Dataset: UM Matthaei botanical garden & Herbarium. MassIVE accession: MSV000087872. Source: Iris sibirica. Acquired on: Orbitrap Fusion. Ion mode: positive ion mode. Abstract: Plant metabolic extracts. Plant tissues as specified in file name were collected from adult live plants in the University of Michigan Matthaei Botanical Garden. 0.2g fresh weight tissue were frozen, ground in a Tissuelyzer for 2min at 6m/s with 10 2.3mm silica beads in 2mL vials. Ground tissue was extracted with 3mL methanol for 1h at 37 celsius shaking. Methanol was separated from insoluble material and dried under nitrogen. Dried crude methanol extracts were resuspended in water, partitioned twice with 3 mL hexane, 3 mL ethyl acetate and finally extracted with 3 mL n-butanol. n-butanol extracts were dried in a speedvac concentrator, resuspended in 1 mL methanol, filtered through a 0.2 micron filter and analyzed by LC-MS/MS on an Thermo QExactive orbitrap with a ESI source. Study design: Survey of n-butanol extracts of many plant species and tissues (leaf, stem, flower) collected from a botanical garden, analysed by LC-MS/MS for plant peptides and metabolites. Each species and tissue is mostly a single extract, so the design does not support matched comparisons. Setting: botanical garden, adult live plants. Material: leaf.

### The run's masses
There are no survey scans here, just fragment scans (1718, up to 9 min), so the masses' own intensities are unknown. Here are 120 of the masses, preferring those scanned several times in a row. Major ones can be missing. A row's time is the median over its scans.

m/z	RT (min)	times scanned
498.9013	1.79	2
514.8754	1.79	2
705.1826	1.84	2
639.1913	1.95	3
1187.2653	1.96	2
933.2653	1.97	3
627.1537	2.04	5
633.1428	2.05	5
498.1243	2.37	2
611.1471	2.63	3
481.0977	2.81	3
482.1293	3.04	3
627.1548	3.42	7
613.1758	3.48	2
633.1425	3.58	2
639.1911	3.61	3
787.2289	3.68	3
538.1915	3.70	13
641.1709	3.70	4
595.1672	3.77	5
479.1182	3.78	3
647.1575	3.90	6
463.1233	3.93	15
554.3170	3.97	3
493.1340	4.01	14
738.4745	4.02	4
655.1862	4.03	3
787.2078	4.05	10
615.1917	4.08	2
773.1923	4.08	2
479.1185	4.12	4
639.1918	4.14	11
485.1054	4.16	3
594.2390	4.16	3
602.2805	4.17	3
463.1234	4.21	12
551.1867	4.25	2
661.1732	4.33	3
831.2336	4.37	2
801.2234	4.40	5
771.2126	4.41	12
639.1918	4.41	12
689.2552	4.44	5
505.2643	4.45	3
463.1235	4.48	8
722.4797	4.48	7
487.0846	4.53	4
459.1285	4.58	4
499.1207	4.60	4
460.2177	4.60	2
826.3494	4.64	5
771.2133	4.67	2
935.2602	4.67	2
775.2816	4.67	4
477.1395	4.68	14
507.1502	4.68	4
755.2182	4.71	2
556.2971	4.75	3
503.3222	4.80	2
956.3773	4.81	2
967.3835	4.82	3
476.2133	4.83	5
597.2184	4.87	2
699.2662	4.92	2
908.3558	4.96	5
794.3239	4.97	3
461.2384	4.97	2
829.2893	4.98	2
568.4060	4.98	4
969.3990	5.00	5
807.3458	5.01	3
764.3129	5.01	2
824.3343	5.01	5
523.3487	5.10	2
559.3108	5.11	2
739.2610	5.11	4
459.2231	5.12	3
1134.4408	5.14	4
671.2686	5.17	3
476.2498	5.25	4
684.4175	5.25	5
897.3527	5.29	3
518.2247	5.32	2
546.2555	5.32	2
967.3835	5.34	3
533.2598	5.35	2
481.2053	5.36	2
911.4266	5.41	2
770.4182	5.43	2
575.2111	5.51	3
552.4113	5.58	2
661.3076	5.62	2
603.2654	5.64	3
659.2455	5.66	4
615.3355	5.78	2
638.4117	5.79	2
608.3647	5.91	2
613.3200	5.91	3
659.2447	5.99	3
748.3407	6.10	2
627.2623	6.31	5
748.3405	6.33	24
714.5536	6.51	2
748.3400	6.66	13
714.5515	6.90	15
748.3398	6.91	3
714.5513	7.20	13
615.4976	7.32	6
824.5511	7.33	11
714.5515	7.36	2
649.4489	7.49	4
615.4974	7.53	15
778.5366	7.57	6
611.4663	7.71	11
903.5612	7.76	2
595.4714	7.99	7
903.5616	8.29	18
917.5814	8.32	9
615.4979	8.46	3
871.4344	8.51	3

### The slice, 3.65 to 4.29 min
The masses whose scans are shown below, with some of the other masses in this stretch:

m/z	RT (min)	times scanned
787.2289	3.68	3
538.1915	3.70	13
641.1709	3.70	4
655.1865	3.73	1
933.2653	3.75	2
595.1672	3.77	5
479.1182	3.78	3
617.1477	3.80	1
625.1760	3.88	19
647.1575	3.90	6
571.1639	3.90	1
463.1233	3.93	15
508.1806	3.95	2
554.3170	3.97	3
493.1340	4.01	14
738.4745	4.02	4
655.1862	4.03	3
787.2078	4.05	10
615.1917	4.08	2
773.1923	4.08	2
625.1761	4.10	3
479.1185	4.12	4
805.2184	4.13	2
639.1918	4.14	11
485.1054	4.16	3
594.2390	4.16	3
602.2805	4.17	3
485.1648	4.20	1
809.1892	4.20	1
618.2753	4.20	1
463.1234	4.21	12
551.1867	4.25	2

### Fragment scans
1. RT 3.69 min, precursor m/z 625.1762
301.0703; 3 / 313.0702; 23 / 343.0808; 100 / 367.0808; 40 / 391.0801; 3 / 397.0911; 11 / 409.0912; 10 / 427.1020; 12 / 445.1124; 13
Ion formula C28H33O16+; adduct and structure open. Confidence 1.00. Class: Flavonoids.
Annotated peaks: 313.0702 = C17H13O6+; 343.0808 = C18H15O7+; 367.0808 = C20H15O7+; 397.0911 = C21H17O8+; 427.1020 = C22H19O9+; 445.1124 = C22H21O10+

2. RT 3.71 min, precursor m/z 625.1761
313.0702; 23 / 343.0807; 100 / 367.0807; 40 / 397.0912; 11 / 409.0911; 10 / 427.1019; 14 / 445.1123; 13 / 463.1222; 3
Ion formula C28H33O16+; adduct and structure open. Confidence 1.00.
Annotated peaks: 313.0702 = C17H13O6+; 343.0807 = C18H15O7+; 367.0807 = C20H15O7+; 397.0912 = C21H17O8+; 427.1019 = C22H19O9+; 445.1123 = C22H21O10+

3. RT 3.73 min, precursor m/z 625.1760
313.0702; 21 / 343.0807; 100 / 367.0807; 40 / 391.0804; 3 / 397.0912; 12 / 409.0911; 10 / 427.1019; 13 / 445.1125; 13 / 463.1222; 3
Ion formula C28H33O16+; adduct and structure open. Confidence 1.00. Class: Flavonoids.
Annotated peaks: 313.0702 = C17H13O6+; 343.0807 = C18H15O7+; 367.0807 = C20H15O7+; 397.0912 = C21H17O8+; 427.1019 = C22H19O9+; 445.1125 = C22H21O10+

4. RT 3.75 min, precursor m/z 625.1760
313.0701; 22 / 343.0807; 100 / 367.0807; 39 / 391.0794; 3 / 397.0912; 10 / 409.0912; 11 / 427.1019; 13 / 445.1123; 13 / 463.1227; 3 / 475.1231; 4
Ion formula C28H33O16+; adduct and structure open. Confidence 1.00. Class: Flavonoids.
Annotated peaks: 313.0701 = C17H13O6+; 343.0807 = C18H15O7+; 367.0807 = C20H15O7+; 397.0912 = C21H17O8+; 427.1019 = C22H19O9+; 445.1123 = C22H21O10+

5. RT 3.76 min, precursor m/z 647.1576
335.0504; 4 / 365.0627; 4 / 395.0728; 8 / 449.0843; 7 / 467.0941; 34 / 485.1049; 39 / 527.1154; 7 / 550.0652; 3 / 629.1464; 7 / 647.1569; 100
Likely formula C28H32O16 ([M+Na]+, ion C28H32NaO16+). Confidence 0.97.
Structure candidates for C28H32O16 [M+Na]+, most likely first: 7-O-glucosylisoscoparin, COc1cc(-c2cc(=O)c3c(O)c(C4OC(CO)C(O)C(O)C4O)c(OC4OC(CO)C(O)C(O)C4O)cc3o2)ccc1O 0.10; Isoscoparin 2''-O-glucoside, COc1cc(-c2cc(=O)c3c(O)c(C4OC(CO)C(O)C(O)C4OC4OC(CO)C(O)C(O)C4O)c(O)cc3o2)ccc1O 0.03; none of these 0.87
Annotated peaks: 365.0627 = C18H14NaO7+; 395.0728 = C19H16NaO8+; 449.0843 = C22H18NaO9+; 467.0941 = C22H20NaO10+; 485.1049 = C22H22NaO11+; 527.1154 = C24H24NaO12+; 629.1464 = C28H30NaO15+ (loss of H2O); 647.1569 = C28H32NaO16+ precursor

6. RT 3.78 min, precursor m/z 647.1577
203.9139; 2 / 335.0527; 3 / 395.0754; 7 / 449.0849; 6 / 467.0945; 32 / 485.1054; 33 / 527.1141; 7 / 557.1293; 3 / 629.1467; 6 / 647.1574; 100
Likely formula C28H32O16 ([M+Na]+, ion C28H32NaO16+). Confidence 0.98.
Structure candidates for C28H32O16 [M+Na]+, most likely first: 7-O-glucosylisoscoparin, COc1cc(-c2cc(=O)c3c(O)c(C4OC(CO)C(O)C(O)C4O)c(OC4OC(CO)C(O)C(O)C4O)cc3o2)ccc1O 0.10; Isoscoparin 2''-O-glucoside, COc1cc(-c2cc(=O)c3c(O)c(C4OC(CO)C(O)C(O)C4OC4OC(CO)C(O)C(O)C4O)c(O)cc3o2)ccc1O 0.03; none of these 0.87
Annotated peaks: 335.0527 = C17H12NaO6+; 395.0754 = C21H15O8+; 449.0849 = C22H18NaO9+; 467.0945 = C22H20NaO10+; 485.1054 = C22H22NaO11+; 557.1293 = C27H25O13+; 629.1467 = C28H30NaO15+ (loss of H2O); 647.1574 = C28H32NaO16+ precursor

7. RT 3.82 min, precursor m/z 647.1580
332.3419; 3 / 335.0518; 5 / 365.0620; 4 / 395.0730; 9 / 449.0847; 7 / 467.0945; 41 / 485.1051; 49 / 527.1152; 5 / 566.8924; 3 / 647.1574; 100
Likely formula C28H32O16 ([M+Na]+, ion C28H32NaO16+). Confidence 0.99.
Structure candidates for C28H32O16 [M+Na]+, most likely first: 7-O-glucosylisoscoparin, COc1cc(-c2cc(=O)c3c(O)c(C4OC(CO)C(O)C(O)C4O)c(OC4OC(CO)C(O)C(O)C4O)cc3o2)ccc1O 0.10; Isoscoparin 2''-O-glucoside, COc1cc(-c2cc(=O)c3c(O)c(C4OC(CO)C(O)C(O)C4OC4OC(CO)C(O)C(O)C4O)c(O)cc3o2)ccc1O 0.03; none of these 0.87
Annotated peaks: 335.0518 = C17H12NaO6+; 395.0730 = C19H16NaO8+; 449.0847 = C22H18NaO9+; 467.0945 = C22H20NaO10+; 485.1051 = C22H22NaO11+; 527.1152 = C24H24NaO12+; 647.1574 = C28H32NaO16+ precursor

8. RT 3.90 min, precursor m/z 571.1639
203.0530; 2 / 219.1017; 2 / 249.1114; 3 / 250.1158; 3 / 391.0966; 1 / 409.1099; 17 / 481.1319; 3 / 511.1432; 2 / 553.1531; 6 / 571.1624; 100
Ion formula C23H32NaO15+; adduct and structure open. Confidence 0.98.
Annotated peaks: 203.0530 = C6H12NaO6+; 219.1017 = C13H15O3+; 249.1114 = C14H17O4+; 409.1099 = C17H22NaO10+; 481.1319 = C20H26NaO12+ (loss of C3H6O3); 511.1432 = C21H28NaO13+ (loss of C2H4O2); 553.1531 = C23H30NaO14+ (loss of H2O); 571.1624 = C23H32NaO15+ precursor

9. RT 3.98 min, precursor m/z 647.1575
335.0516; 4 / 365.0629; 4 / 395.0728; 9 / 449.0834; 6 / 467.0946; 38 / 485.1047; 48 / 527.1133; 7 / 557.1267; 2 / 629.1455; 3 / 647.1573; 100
Likely formula C28H32O16 ([M+Na]+, ion C28H32NaO16+). Confidence 0.99.
Structure candidates for C28H32O16 [M+Na]+, most likely first: 7-O-glucosylisoscoparin, COc1cc(-c2cc(=O)c3c(O)c(C4OC(CO)C(O)C(O)C4O)c(OC4OC(CO)C(O)C(O)C4O)cc3o2)ccc1O 0.10; Isoscoparin 2''-O-glucoside, COc1cc(-c2cc(=O)c3c(O)c(C4OC(CO)C(O)C(O)C4OC4OC(CO)C(O)C(O)C4O)c(O)cc3o2)ccc1O 0.03; none of these 0.87
Annotated peaks: 335.0516 = C17H12NaO6+; 365.0629 = C18H14NaO7+; 395.0728 = C19H16NaO8+; 449.0834 = C22H18NaO9+; 467.0946 = C22H20NaO10+; 485.1047 = C22H22NaO11+; 647.1573 = C28H32NaO16+ precursor

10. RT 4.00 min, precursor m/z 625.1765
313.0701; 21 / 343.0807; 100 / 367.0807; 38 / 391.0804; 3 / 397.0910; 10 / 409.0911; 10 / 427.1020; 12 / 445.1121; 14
Ion formula C28H33O16+; adduct and structure open. Confidence 1.00. Class: Flavonoids.
Annotated peaks: 313.0701 = C17H13O6+; 343.0807 = C18H15O7+; 367.0807 = C20H15O7+; 397.0910 = C21H17O8+; 427.1020 = C22H19O9+; 445.1121 = C22H21O10+

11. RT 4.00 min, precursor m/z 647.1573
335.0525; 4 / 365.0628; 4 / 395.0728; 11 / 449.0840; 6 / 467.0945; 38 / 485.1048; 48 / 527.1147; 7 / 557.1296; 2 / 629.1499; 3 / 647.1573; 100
Likely formula C28H32O16 ([M+Na]+, ion C28H32NaO16+). Confidence 0.99.
Structure candidates for C28H32O16 [M+Na]+, most likely first: 7-O-glucosylisoscoparin, COc1cc(-c2cc(=O)c3c(O)c(C4OC(CO)C(O)C(O)C4O)c(OC4OC(CO)C(O)C(O)C4O)cc3o2)ccc1O 0.10; Isoscoparin 2''-O-glucoside, COc1cc(-c2cc(=O)c3c(O)c(C4OC(CO)C(O)C(O)C4OC4OC(CO)C(O)C(O)C4O)c(O)cc3o2)ccc1O 0.03; none of these 0.87
Annotated peaks: 335.0525 = C17H12NaO6+; 365.0628 = C18H14NaO7+; 395.0728 = C19H16NaO8+; 449.0840 = C22H18NaO9+; 467.0945 = C22H20NaO10+; 485.1048 = C22H22NaO11+; 527.1147 = C24H24NaO12+; 647.1573 = C28H32NaO16+ precursor

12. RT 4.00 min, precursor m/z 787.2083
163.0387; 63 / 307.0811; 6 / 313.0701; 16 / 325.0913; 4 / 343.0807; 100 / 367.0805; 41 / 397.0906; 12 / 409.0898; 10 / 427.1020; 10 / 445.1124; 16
Likely formula C37H38O19 ([M+H]+, ion C37H39O19+). Confidence 0.97. Class: Flavonoids.
Structure candidates for C37H38O19 [M+H]+, most likely first: COc1cc(-c2cc(=O)c3c(O)c(C4OC(CO)C(O)C(O)C4OC4OC(COC(=O)C=Cc5ccc(O)c(O)c5)C(O)C(O)C4O)c(O)cc3o2)ccc1O (in silico) 0.09; COc1cc2oc(-c3ccc(O)c(O)c3)cc(=O)c2c(O)c1C1OC(CO)C(O)C(O)C1OC1OC(COC(=O)C=Cc2ccc(O)c(O)c2)C(O)C(O)C1O (in silico) 0.06; none of these 0.85
Annotated peaks: 163.0387 = C9H7O3+; 307.0811 = C15H15O7+; 313.0701 = C17H13O6+; 325.0913 = C15H17O8+; 343.0807 = C18H15O7+; 367.0805 = C20H15O7+; 427.1020 = C22H19O9+; 445.1124 = C22H21O10+

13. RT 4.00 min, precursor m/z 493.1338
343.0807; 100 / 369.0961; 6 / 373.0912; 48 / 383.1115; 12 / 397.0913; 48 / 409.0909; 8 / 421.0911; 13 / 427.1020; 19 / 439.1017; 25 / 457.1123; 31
Ion formula C23H25O12+; adduct and structure open. Confidence 1.00.
Annotated peaks: 343.0807 = C18H15O7+; 369.0961 = C20H17O7+; 373.0912 = C19H17O8+; 383.1115 = C21H19O7+; 397.0913 = C21H17O8+; 409.0909 = C22H17O8+; 421.0911 = C23H17O8+; 427.1020 = C22H19O9+; 439.1017 = C23H19O9+ (loss of 3 H2O); 457.1123 = C23H21O10+ (loss of 2 H2O)

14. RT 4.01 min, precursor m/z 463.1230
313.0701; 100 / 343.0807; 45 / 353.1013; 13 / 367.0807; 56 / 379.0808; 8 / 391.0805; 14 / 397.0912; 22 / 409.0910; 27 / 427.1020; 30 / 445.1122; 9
Ion formula C22H23O11+; adduct and structure open. Confidence 1.00. Class: Flavonoids.
Annotated peaks: 313.0701 = C17H13O6+; 343.0807 = C18H15O7+; 353.1013 = C20H17O6+; 367.0807 = C20H15O7+; 379.0808 = C21H15O7+; 391.0805 = C22H15O7+; 397.0912 = C21H17O8+; 409.0910 = C22H17O8+ (loss of 3 H2O); 427.1020 = C22H19O9+ (loss of 2 H2O); 445.1122 = C22H21O10+ (loss of H2O)

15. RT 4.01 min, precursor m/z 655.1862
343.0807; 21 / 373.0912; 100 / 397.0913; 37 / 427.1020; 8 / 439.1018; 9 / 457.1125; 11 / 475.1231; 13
Ion formula C29H35O17+; adduct and structure open. Confidence 0.99. Class: Flavonoids.
Annotated peaks: 343.0807 = C18H15O7+; 373.0912 = C19H17O8+; 397.0913 = C21H17O8+; 427.1020 = C22H19O9+; 457.1125 = C23H21O10+; 475.1231 = C23H23O11+

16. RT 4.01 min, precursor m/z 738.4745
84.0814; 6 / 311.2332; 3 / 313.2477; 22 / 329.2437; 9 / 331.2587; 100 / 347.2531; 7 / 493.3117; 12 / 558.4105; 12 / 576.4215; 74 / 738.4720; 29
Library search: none. No formula scored well. Neutral losses: C6H10O5 to 576.4215, C6H12O6 to 558.4105.

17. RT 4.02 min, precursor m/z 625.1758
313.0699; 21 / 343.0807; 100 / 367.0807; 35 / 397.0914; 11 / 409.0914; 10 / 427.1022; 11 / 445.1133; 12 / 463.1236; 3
Ion formula C28H33O16+; adduct and structure open. Confidence 1.00. Class: Flavonoids.
Annotated peaks: 313.0699 = C17H13O6+; 343.0807 = C18H15O7+; 367.0807 = C20H15O7+; 397.0914 = C21H17O8+; 427.1022 = C22H19O9+; 445.1133 = C22H21O10+

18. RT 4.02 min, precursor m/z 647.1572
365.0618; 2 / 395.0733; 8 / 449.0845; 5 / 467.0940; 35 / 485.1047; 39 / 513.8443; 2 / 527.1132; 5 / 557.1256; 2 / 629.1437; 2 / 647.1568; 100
Likely formula C28H32O16 ([M+Na]+, ion C28H32NaO16+). Confidence 0.99.
Structure candidates for C28H32O16 [M+Na]+, most likely first: 7-O-glucosylisoscoparin, COc1cc(-c2cc(=O)c3c(O)c(C4OC(CO)C(O)C(O)C4O)c(OC4OC(CO)C(O)C(O)C4O)cc3o2)ccc1O 0.10; Isoscoparin 2''-O-glucoside, COc1cc(-c2cc(=O)c3c(O)c(C4OC(CO)C(O)C(O)C4OC4OC(CO)C(O)C(O)C4O)c(O)cc3o2)ccc1O 0.03; none of these 0.87
Annotated peaks: 395.0733 = C19H16NaO8+; 449.0845 = C22H18NaO9+; 467.0940 = C22H20NaO10+; 485.1047 = C22H22NaO11+; 557.1256 = C25H26NaO13+ (loss of C3H6O3); 647.1568 = C28H32NaO16+ precursor

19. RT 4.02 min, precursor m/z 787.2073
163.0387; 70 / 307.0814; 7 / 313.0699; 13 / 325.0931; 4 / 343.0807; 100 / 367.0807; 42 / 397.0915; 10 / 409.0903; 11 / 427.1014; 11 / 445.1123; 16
Likely formula C37H38O19 ([M+H]+, ion C37H39O19+). Confidence 0.97. Class: Flavonoids.
Structure candidates for C37H38O19 [M+H]+, most likely first: COc1cc(-c2cc(=O)c3c(O)c(C4OC(CO)C(O)C(O)C4OC4OC(COC(=O)C=Cc5ccc(O)c(O)c5)C(O)C(O)C4O)c(O)cc3o2)ccc1O (in silico) 0.09; COc1cc2oc(-c3ccc(O)c(O)c3)cc(=O)c2c(O)c1C1OC(CO)C(O)C(O)C1OC1OC(COC(=O)C=Cc2ccc(O)c(O)c2)C(O)C(O)C1O (in silico) 0.06; none of these 0.85
Annotated peaks: 163.0387 = C9H7O3+; 307.0814 = C15H15O7+; 313.0699 = C17H13O6+; 343.0807 = C18H15O7+; 367.0807 = C20H15O7+; 397.0915 = C21H17O8+; 427.1014 = C22H19O9+; 445.1123 = C22H21O10+

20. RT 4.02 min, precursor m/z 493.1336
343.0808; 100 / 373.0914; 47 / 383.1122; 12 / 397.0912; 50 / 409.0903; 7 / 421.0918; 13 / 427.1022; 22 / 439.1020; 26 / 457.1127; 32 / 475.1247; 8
Ion formula C23H25O12+; adduct and structure open. Confidence 1.00. Class: Flavonoids.
Annotated peaks: 343.0808 = C18H15O7+; 373.0914 = C19H17O8+; 383.1122 = C21H19O7+; 397.0912 = C21H17O8+; 421.0918 = C23H17O8+; 427.1022 = C22H19O9+; 439.1020 = C23H19O9+ (loss of 3 H2O); 457.1127 = C23H21O10+ (loss of 2 H2O); 475.1247 = C23H23O11+ (loss of H2O)

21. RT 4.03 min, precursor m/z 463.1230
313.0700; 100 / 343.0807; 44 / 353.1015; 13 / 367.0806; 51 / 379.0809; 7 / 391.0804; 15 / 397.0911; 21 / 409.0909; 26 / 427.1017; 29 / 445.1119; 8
Ion formula C22H23O11+; adduct and structure open. Confidence 1.00.
Annotated peaks: 313.0700 = C17H13O6+; 343.0807 = C18H15O7+; 353.1015 = C20H17O6+; 367.0806 = C20H15O7+; 379.0809 = C21H15O7+; 391.0804 = C22H15O7+; 397.0911 = C21H17O8+; 409.0909 = C22H17O8+ (loss of 3 H2O); 427.1017 = C22H19O9+ (loss of 2 H2O); 445.1119 = C22H21O10+ (loss of H2O)

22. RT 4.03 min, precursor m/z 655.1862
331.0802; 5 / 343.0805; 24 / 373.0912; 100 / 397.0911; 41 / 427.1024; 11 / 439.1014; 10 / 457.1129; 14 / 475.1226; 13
Ion formula C29H35O17+; adduct and structure open. Confidence 0.99. Class: Flavonoids.
Annotated peaks: 343.0805 = C18H15O7+; 373.0912 = C19H17O8+; 397.0911 = C21H17O8+; 427.1024 = C22H19O9+; 457.1129 = C23H21O10+; 475.1226 = C23H23O11+

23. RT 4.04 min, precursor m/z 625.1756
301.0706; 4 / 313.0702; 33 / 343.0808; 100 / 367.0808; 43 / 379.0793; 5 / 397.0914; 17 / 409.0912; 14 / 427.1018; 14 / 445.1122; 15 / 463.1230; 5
Ion formula C28H33O16+; adduct and structure open. Confidence 1.00. Class: Flavonoids.
Annotated peaks: 301.0706 = C16H13O6+; 313.0702 = C17H13O6+; 343.0808 = C18H15O7+; 367.0808 = C20H15O7+; 397.0914 = C21H17O8+; 427.1018 = C22H19O9+; 445.1122 = C22H21O10+; 463.1230 = C22H23O11+

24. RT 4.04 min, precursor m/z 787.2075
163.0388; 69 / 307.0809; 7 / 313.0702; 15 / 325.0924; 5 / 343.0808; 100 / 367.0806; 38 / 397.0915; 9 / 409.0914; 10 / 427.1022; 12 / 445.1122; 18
Likely formula C37H38O19 ([M+H]+, ion C37H39O19+). Confidence 0.97. Class: Flavonoids.
Structure candidates for C37H38O19 [M+H]+, most likely first: COc1cc(-c2cc(=O)c3c(O)c(C4OC(CO)C(O)C(O)C4OC4OC(COC(=O)C=Cc5ccc(O)c(O)c5)C(O)C(O)C4O)c(O)cc3o2)ccc1O (in silico) 0.09; COc1cc2oc(-c3ccc(O)c(O)c3)cc(=O)c2c(O)c1C1OC(CO)C(O)C(O)C1OC1OC(COC(=O)C=Cc2ccc(O)c(O)c2)C(O)C(O)C1O (in silico) 0.06; none of these 0.85
Annotated peaks: 163.0388 = C9H7O3+; 307.0809 = C15H15O7+; 313.0702 = C17H13O6+; 325.0924 = C15H17O8+; 343.0808 = C18H15O7+; 367.0806 = C20H15O7+; 397.0915 = C21H17O8+; 409.0914 = C22H17O8+; 427.1022 = C22H19O9+; 445.1122 = C22H21O10+

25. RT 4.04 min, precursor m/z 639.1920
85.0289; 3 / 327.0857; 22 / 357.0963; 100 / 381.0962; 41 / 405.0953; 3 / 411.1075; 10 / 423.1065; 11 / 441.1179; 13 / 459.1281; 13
Likely formula C29H34O16 ([M+H]+, ion C29H35O16+). Confidence 0.99. Class: Flavonoids.
Annotated peaks: 327.0857 = C18H15O6+; 357.0963 = C19H17O7+; 381.0962 = C21H17O7+; 411.1075 = C22H19O8+; 441.1179 = C23H21O9+; 459.1281 = C23H23O10+

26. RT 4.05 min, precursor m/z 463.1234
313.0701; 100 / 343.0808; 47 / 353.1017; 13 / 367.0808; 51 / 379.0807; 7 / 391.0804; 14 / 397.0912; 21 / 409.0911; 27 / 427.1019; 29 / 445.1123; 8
Ion formula C22H23O11+; adduct and structure open. Confidence 1.00. Class: Flavonoids.
Annotated peaks: 313.0701 = C17H13O6+; 343.0808 = C18H15O7+; 353.1017 = C20H17O6+; 367.0808 = C20H15O7+; 379.0807 = C21H15O7+; 391.0804 = C22H15O7+; 397.0912 = C21H17O8+; 409.0911 = C22H17O8+ (loss of 3 H2O); 427.1019 = C22H19O9+ (loss of 2 H2O); 445.1123 = C22H21O10+ (loss of H2O)

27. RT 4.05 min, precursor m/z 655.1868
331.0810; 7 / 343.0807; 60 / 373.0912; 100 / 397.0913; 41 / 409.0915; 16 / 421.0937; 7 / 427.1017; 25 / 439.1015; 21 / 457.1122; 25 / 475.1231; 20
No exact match. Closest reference: Anomaloflavone, COc1ccc(-c2cc(=O)c3c(O)c(C4OC(CO)C(O)C(OC5OC(CO)C(O)C(O)C5O)C4O)c(O)cc3o2)cc1 ([M+H]+ 609.1814), shifted by +46.0055 (+CH2O2). So [M+H]+ of C29H34O17.
Annotated peaks: 331.0810 = C17H15O7+; 343.0807 = C18H15O7+; 373.0912 = C19H17O8+; 397.0913 = C21H17O8+; 427.1017 = C22H19O9+; 457.1122 = C23H21O10+; 475.1231 = C23H23O11+

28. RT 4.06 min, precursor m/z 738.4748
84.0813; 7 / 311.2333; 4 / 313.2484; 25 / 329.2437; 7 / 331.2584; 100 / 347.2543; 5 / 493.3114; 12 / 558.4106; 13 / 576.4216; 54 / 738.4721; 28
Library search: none. No formula scored well. Neutral losses: C6H10O5 to 576.4216, C6H12O6 to 558.4106.

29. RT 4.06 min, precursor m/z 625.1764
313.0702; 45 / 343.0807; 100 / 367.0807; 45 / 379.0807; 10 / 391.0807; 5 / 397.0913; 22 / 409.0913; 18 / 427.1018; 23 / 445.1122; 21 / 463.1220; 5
Ion formula C28H33O16+; adduct and structure open. Confidence 1.00.
Annotated peaks: 313.0702 = C17H13O6+; 343.0807 = C18H15O7+; 367.0807 = C20H15O7+; 397.0913 = C21H17O8+; 427.1018 = C22H19O9+; 445.1122 = C22H21O10+

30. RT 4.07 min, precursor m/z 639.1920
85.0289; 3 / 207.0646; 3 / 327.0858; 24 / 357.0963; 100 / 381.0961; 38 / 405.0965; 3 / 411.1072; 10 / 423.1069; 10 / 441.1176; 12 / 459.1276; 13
Likely formula C29H34O16 ([M+H]+, ion C29H35O16+). Confidence 0.99. Class: Flavonoids.
Annotated peaks: 327.0858 = C18H15O6+; 357.0963 = C19H17O7+; 381.0961 = C21H17O7+; 411.1072 = C22H19O8+; 441.1176 = C23H21O9+; 459.1276 = C23H23O10+

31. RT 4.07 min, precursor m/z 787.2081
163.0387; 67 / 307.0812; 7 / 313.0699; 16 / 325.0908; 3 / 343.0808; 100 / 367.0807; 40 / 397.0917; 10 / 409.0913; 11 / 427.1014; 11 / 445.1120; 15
Likely formula C37H38O19 ([M+H]+, ion C37H39O19+). Confidence 0.97. Class: Flavonoids.
Structure candidates for C37H38O19 [M+H]+, most likely first: COc1cc(-c2cc(=O)c3c(O)c(C4OC(CO)C(O)C(O)C4OC4OC(COC(=O)C=Cc5ccc(O)c(O)c5)C(O)C(O)C4O)c(O)cc3o2)ccc1O (in silico) 0.09; COc1cc2oc(-c3ccc(O)c(O)c3)cc(=O)c2c(O)c1C1OC(CO)C(O)C(O)C1OC1OC(COC(=O)C=Cc2ccc(O)c(O)c2)C(O)C(O)C1O (in silico) 0.06; none of these 0.85
Annotated peaks: 163.0387 = C9H7O3+; 307.0812 = C15H15O7+; 313.0699 = C17H13O6+; 343.0808 = C18H15O7+; 367.0807 = C20H15O7+; 397.0917 = C21H17O8+; 409.0913 = C22H17O8+; 427.1014 = C22H19O9+; 445.1120 = C22H21O10+

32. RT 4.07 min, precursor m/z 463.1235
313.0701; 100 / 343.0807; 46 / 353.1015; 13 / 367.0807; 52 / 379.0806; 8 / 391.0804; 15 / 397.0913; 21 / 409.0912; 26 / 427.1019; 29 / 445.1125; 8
Ion formula C22H23O11+; adduct and structure open. Confidence 1.00. Class: Flavonoids.
Annotated peaks: 313.0701 = C17H13O6+; 343.0807 = C18H15O7+; 353.1015 = C20H17O6+; 367.0807 = C20H15O7+; 379.0806 = C21H15O7+; 391.0804 = C22H15O7+; 397.0913 = C21H17O8+; 409.0912 = C22H17O8+ (loss of 3 H2O); 427.1019 = C22H19O9+ (loss of 2 H2O); 445.1125 = C22H21O10+ (loss of H2O)

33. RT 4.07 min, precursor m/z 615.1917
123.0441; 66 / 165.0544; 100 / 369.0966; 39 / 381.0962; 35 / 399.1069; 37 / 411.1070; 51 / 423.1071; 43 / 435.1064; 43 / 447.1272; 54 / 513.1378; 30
Likely formula C27H34O16 ([M+H]+, ion C27H35O16+). Confidence 0.99.
Structure candidates for C27H34O16 [M+H]+, most likely first: O=C(CCc1ccc(O)c(O)c1)c1c(O)c(C2OC(CO)C(O)C(O)C2O)c(O)c(C2OC(CO)C(O)C(O)C2O)c1O (in silico) 0.13; OCC1OC(c2c(O)c3c(c(C4OC(CO)C(O)C(O)C4O)c2O)OC(c2ccc(O)c(O)c2)C(O)C3)C(O)C(O)C1O 0.10; none of these 0.77
Annotated peaks: 123.0441 = C7H7O2+; 165.0544 = C9H9O3+; 435.1064 = C24H19O8+; 513.1378 = C26H25O11+

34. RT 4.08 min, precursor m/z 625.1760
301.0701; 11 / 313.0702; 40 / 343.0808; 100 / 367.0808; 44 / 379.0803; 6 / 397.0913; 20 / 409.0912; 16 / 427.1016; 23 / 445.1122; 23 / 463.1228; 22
Ion formula C28H33O16+; adduct and structure open. Confidence 1.00. Class: Flavonoids.
Annotated peaks: 301.0701 = C16H13O6+; 313.0702 = C17H13O6+; 343.0808 = C18H15O7+; 367.0808 = C20H15O7+; 397.0913 = C21H17O8+; 427.1016 = C22H19O9+; 445.1122 = C22H21O10+; 463.1228 = C22H23O11+

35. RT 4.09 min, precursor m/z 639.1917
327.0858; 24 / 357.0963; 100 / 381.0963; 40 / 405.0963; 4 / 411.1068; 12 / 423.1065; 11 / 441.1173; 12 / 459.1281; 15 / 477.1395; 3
Likely formula C29H34O16 ([M+H]+, ion C29H35O16+). Confidence 0.99.
Annotated peaks: 327.0858 = C18H15O6+; 357.0963 = C19H17O7+; 381.0963 = C21H17O7+; 411.1068 = C22H19O8+; 441.1173 = C23H21O9+; 459.1281 = C23H23O10+

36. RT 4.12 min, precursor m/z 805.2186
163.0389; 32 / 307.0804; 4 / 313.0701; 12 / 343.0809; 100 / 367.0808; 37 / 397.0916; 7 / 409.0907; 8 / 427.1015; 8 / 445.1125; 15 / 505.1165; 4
Likely formula C37H40O20 ([M+H]+, ion C37H41O20+). Confidence 0.96.
Annotated peaks: 163.0389 = C9H7O3+; 313.0701 = C17H13O6+; 343.0809 = C18H15O7+; 367.0808 = C20H15O7+; 397.0916 = C21H17O8+; 409.0907 = C22H17O8+; 427.1015 = C22H19O9+; 445.1125 = C22H21O10+

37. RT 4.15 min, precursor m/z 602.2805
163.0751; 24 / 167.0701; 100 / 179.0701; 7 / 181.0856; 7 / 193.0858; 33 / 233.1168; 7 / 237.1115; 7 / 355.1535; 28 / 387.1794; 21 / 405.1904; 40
Tentatively COc1cc(CC(CO)C(COC2OC(CO)C(O)C(O)C2O)Cc2cc(OC)c(O)c(OC)c2)cc(OC)c1O or a related isomer (C28H40O13, [M+NH4]+). Confidence 0.51. Class: Lignan glycosides.
Structure candidates for C28H40O13 [M+NH4]+, most likely first: COc1cc(CC(CO)C(COC2OC(CO)C(O)C(O)C2O)Cc2cc(OC)c(O)c(OC)c2)cc(OC)c1O 0.23; COCC(Cc1cc(OC)c(O)c(OC)c1)C(COC1OC(CO)C(O)C(O)C1O)Cc1cc(O)c(O)c(OC)c1 0.04; COc1cc(CC(CO)C(CO)Cc2cc(OC)c(OC3OC(CO)C(O)C(O)C3O)c(OC)c2)cc(OC)c1O 0.03; none of these 0.70
Annotated peaks: 163.0751 = C10H11O2+; 167.0701 = C9H11O3+; 179.0701 = C10H11O3+; 181.0856 = C10H13O3+; 193.0858 = C11H13O3+; 233.1168 = C14H17O3+; 237.1115 = C13H17O4+; 405.1904 = C22H29O7+

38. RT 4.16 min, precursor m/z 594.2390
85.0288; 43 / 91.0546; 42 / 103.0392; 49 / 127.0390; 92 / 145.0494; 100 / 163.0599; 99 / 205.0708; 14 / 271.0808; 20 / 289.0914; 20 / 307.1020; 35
Likely formula C25H36O15 ([M+NH4]+, ion C25H40NO15+). Confidence 0.99. Class: Saccharolipids.
Annotated peaks: 85.0288 = C4H5O2+; 91.0546 = C7H7+; 103.0392 = C4H7O3+; 127.0390 = C6H7O3+; 145.0494 = C6H9O4+; 163.0599 = C6H11O5+; 205.0708 = C8H13O6+; 271.0808 = C12H15O7+; 289.0914 = C12H17O8+; 307.1020 = C12H19O9+

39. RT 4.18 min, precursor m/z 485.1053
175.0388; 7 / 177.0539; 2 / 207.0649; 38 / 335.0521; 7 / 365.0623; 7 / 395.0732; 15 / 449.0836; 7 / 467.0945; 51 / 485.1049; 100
[M+Na]+ of C22H22O11; probably Isoscoparin, COc1cc(-c2cc(=O)c3c(O)c(C4OC(CO)C(O)C(O)C4O)c(O)cc3o2)ccc1O or a near isomer. Confidence 0.75.
Structure candidates for C22H22O11 [M+Na]+, most likely first: Isoscoparin, COc1cc(-c2cc(=O)c3c(O)c(C4OC(CO)C(O)C(O)C4O)c(O)cc3o2)ccc1O 0.09; Swertiajaponin, COc1cc2oc(-c3ccc(O)c(O)c3)cc(=O)c2c(O)c1C1OC(CO)C(O)C(O)C1O 0.04; none of these 0.87
Annotated peaks: 175.0388 = C10H7O3+; 207.0649 = C11H11O4+; 335.0521 = C17H12NaO6+; 365.0623 = C18H14NaO7+; 395.0732 = C19H16NaO8+ (loss of C3H6O3); 467.0945 = C22H20NaO10+ (loss of H2O); 485.1049 = C22H22NaO11+ precursor

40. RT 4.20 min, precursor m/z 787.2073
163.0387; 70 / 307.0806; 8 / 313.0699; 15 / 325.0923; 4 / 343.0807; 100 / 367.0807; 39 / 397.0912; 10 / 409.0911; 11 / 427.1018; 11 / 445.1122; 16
Comes out with scan 36, and together they fit one molecule, C37H40O20, as [M+H]+ there and [M+H-H2O]+ here. So this ion is probably C37H39O19+.
Structure candidates for C37H38O19 [M+H]+, most likely first: COc1cc(-c2cc(=O)c3c(O)c(C4OC(CO)C(O)C(O)C4OC4OC(COC(=O)C=Cc5ccc(O)c(O)c5)C(O)C(O)C4O)c(O)cc3o2)ccc1O (in silico) 0.09; COc1cc2oc(-c3ccc(O)c(O)c3)cc(=O)c2c(O)c1C1OC(CO)C(O)C(O)C1OC1OC(COC(=O)C=Cc2ccc(O)c(O)c2)C(O)C(O)C1O (in silico) 0.06; none of these 0.85
Annotated peaks: 163.0387 = C9H7O3+; 307.0806 = C15H15O7+; 313.0699 = C17H13O6+; 343.0807 = C18H15O7+; 367.0807 = C20H15O7+; 397.0912 = C21H17O8+; 409.0911 = C22H17O8+; 427.1018 = C22H19O9+; 445.1122 = C22H21O10+

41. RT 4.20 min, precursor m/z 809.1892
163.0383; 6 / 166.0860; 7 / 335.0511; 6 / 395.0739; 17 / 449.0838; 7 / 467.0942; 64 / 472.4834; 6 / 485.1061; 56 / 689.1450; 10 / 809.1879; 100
Ion formula probably C37H38NaO19+. Confidence 0.90.
Annotated peaks: 163.0383 = C9H7O3+; 395.0739 = C19H16NaO8+; 449.0838 = C22H18NaO9+; 467.0942 = C22H20NaO10+; 485.1061 = C22H22NaO11+; 809.1879 = C37H38NaO19+ precursor

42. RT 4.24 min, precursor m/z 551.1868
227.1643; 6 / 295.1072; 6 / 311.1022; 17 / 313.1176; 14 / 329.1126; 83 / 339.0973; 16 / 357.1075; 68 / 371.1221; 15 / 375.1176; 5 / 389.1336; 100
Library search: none. Tentative formulas, best first: C25H31N2O12+ 0.49; C17H35N4O14S+ 0.10. Neutral losses: C6H10O5 to 389.1336.

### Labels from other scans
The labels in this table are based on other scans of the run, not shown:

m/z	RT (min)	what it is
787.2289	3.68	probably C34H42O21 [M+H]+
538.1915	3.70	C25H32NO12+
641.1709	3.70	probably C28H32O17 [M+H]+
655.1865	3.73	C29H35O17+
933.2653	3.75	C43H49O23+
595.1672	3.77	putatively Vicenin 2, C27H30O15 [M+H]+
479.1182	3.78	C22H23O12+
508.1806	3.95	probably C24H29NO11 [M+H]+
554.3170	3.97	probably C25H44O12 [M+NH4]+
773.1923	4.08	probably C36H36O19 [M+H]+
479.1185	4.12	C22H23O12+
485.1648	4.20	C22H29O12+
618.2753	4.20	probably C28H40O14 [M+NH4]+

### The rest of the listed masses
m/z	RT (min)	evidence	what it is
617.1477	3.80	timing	probably [M+Na]+ of the molecule that gives 595.1672 (putatively Vicenin 2)
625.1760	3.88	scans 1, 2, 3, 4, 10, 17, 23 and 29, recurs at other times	C28H33O16+ (perhaps background, or a peak's tail)
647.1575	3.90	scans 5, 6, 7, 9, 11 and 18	probably C28H32O16 [M+Na]+
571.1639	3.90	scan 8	C23H32NaO15+
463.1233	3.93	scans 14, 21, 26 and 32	C22H23O11+
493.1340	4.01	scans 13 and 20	C23H25O12+
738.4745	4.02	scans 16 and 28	no label
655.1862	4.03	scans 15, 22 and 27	probably C29H34O17 [M+H]+
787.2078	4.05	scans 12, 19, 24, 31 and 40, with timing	probably [M+H-H2O]+ of the molecule that gives 805.2184 (C37H40O20)
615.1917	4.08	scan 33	probably C27H34O16 [M+H]+
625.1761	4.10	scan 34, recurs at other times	C28H33O16+ (perhaps background, or a peak's tail)
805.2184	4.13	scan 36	probably C37H40O20 [M+H]+
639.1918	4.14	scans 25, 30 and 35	probably C29H34O16 [M+H]+
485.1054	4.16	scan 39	likely Isoscoparin or an isomer, C22H22O11 [M+Na]+
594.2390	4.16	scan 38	probably C25H36O15 [M+NH4]+
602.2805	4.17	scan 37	tentatively COc1cc(CC(CO)C(COC2OC(CO)C(O)C(O)C2O)Cc2cc(OC)c(O)c(OC)c2)cc(OC)c1O or an isomer, C28H40O13 [M+NH4]+
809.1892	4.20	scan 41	tentatively C37H38NaO19+
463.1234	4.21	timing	probably [M+H]+ of the molecule that gives 485.1054 (likely Isoscoparin or an isomer)
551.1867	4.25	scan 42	no label

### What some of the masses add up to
- At 3.77 min, 2 masses probably come from one molecule, putatively Vicenin 2 (C27H30O15): 595.1672 [M+H]+ and 617.1477 [M+Na]+.
- At 4.13 min, 2 masses probably come from one molecule, C37H40O20: 805.2184 [M+H]+ and 787.2078 [M+H-H2O]+.
- At 4.16 min, 2 masses probably come from one molecule, likely Isoscoparin or an isomer (C22H22O11): 485.1054 [M+Na]+ and 463.1234 [M+H]+.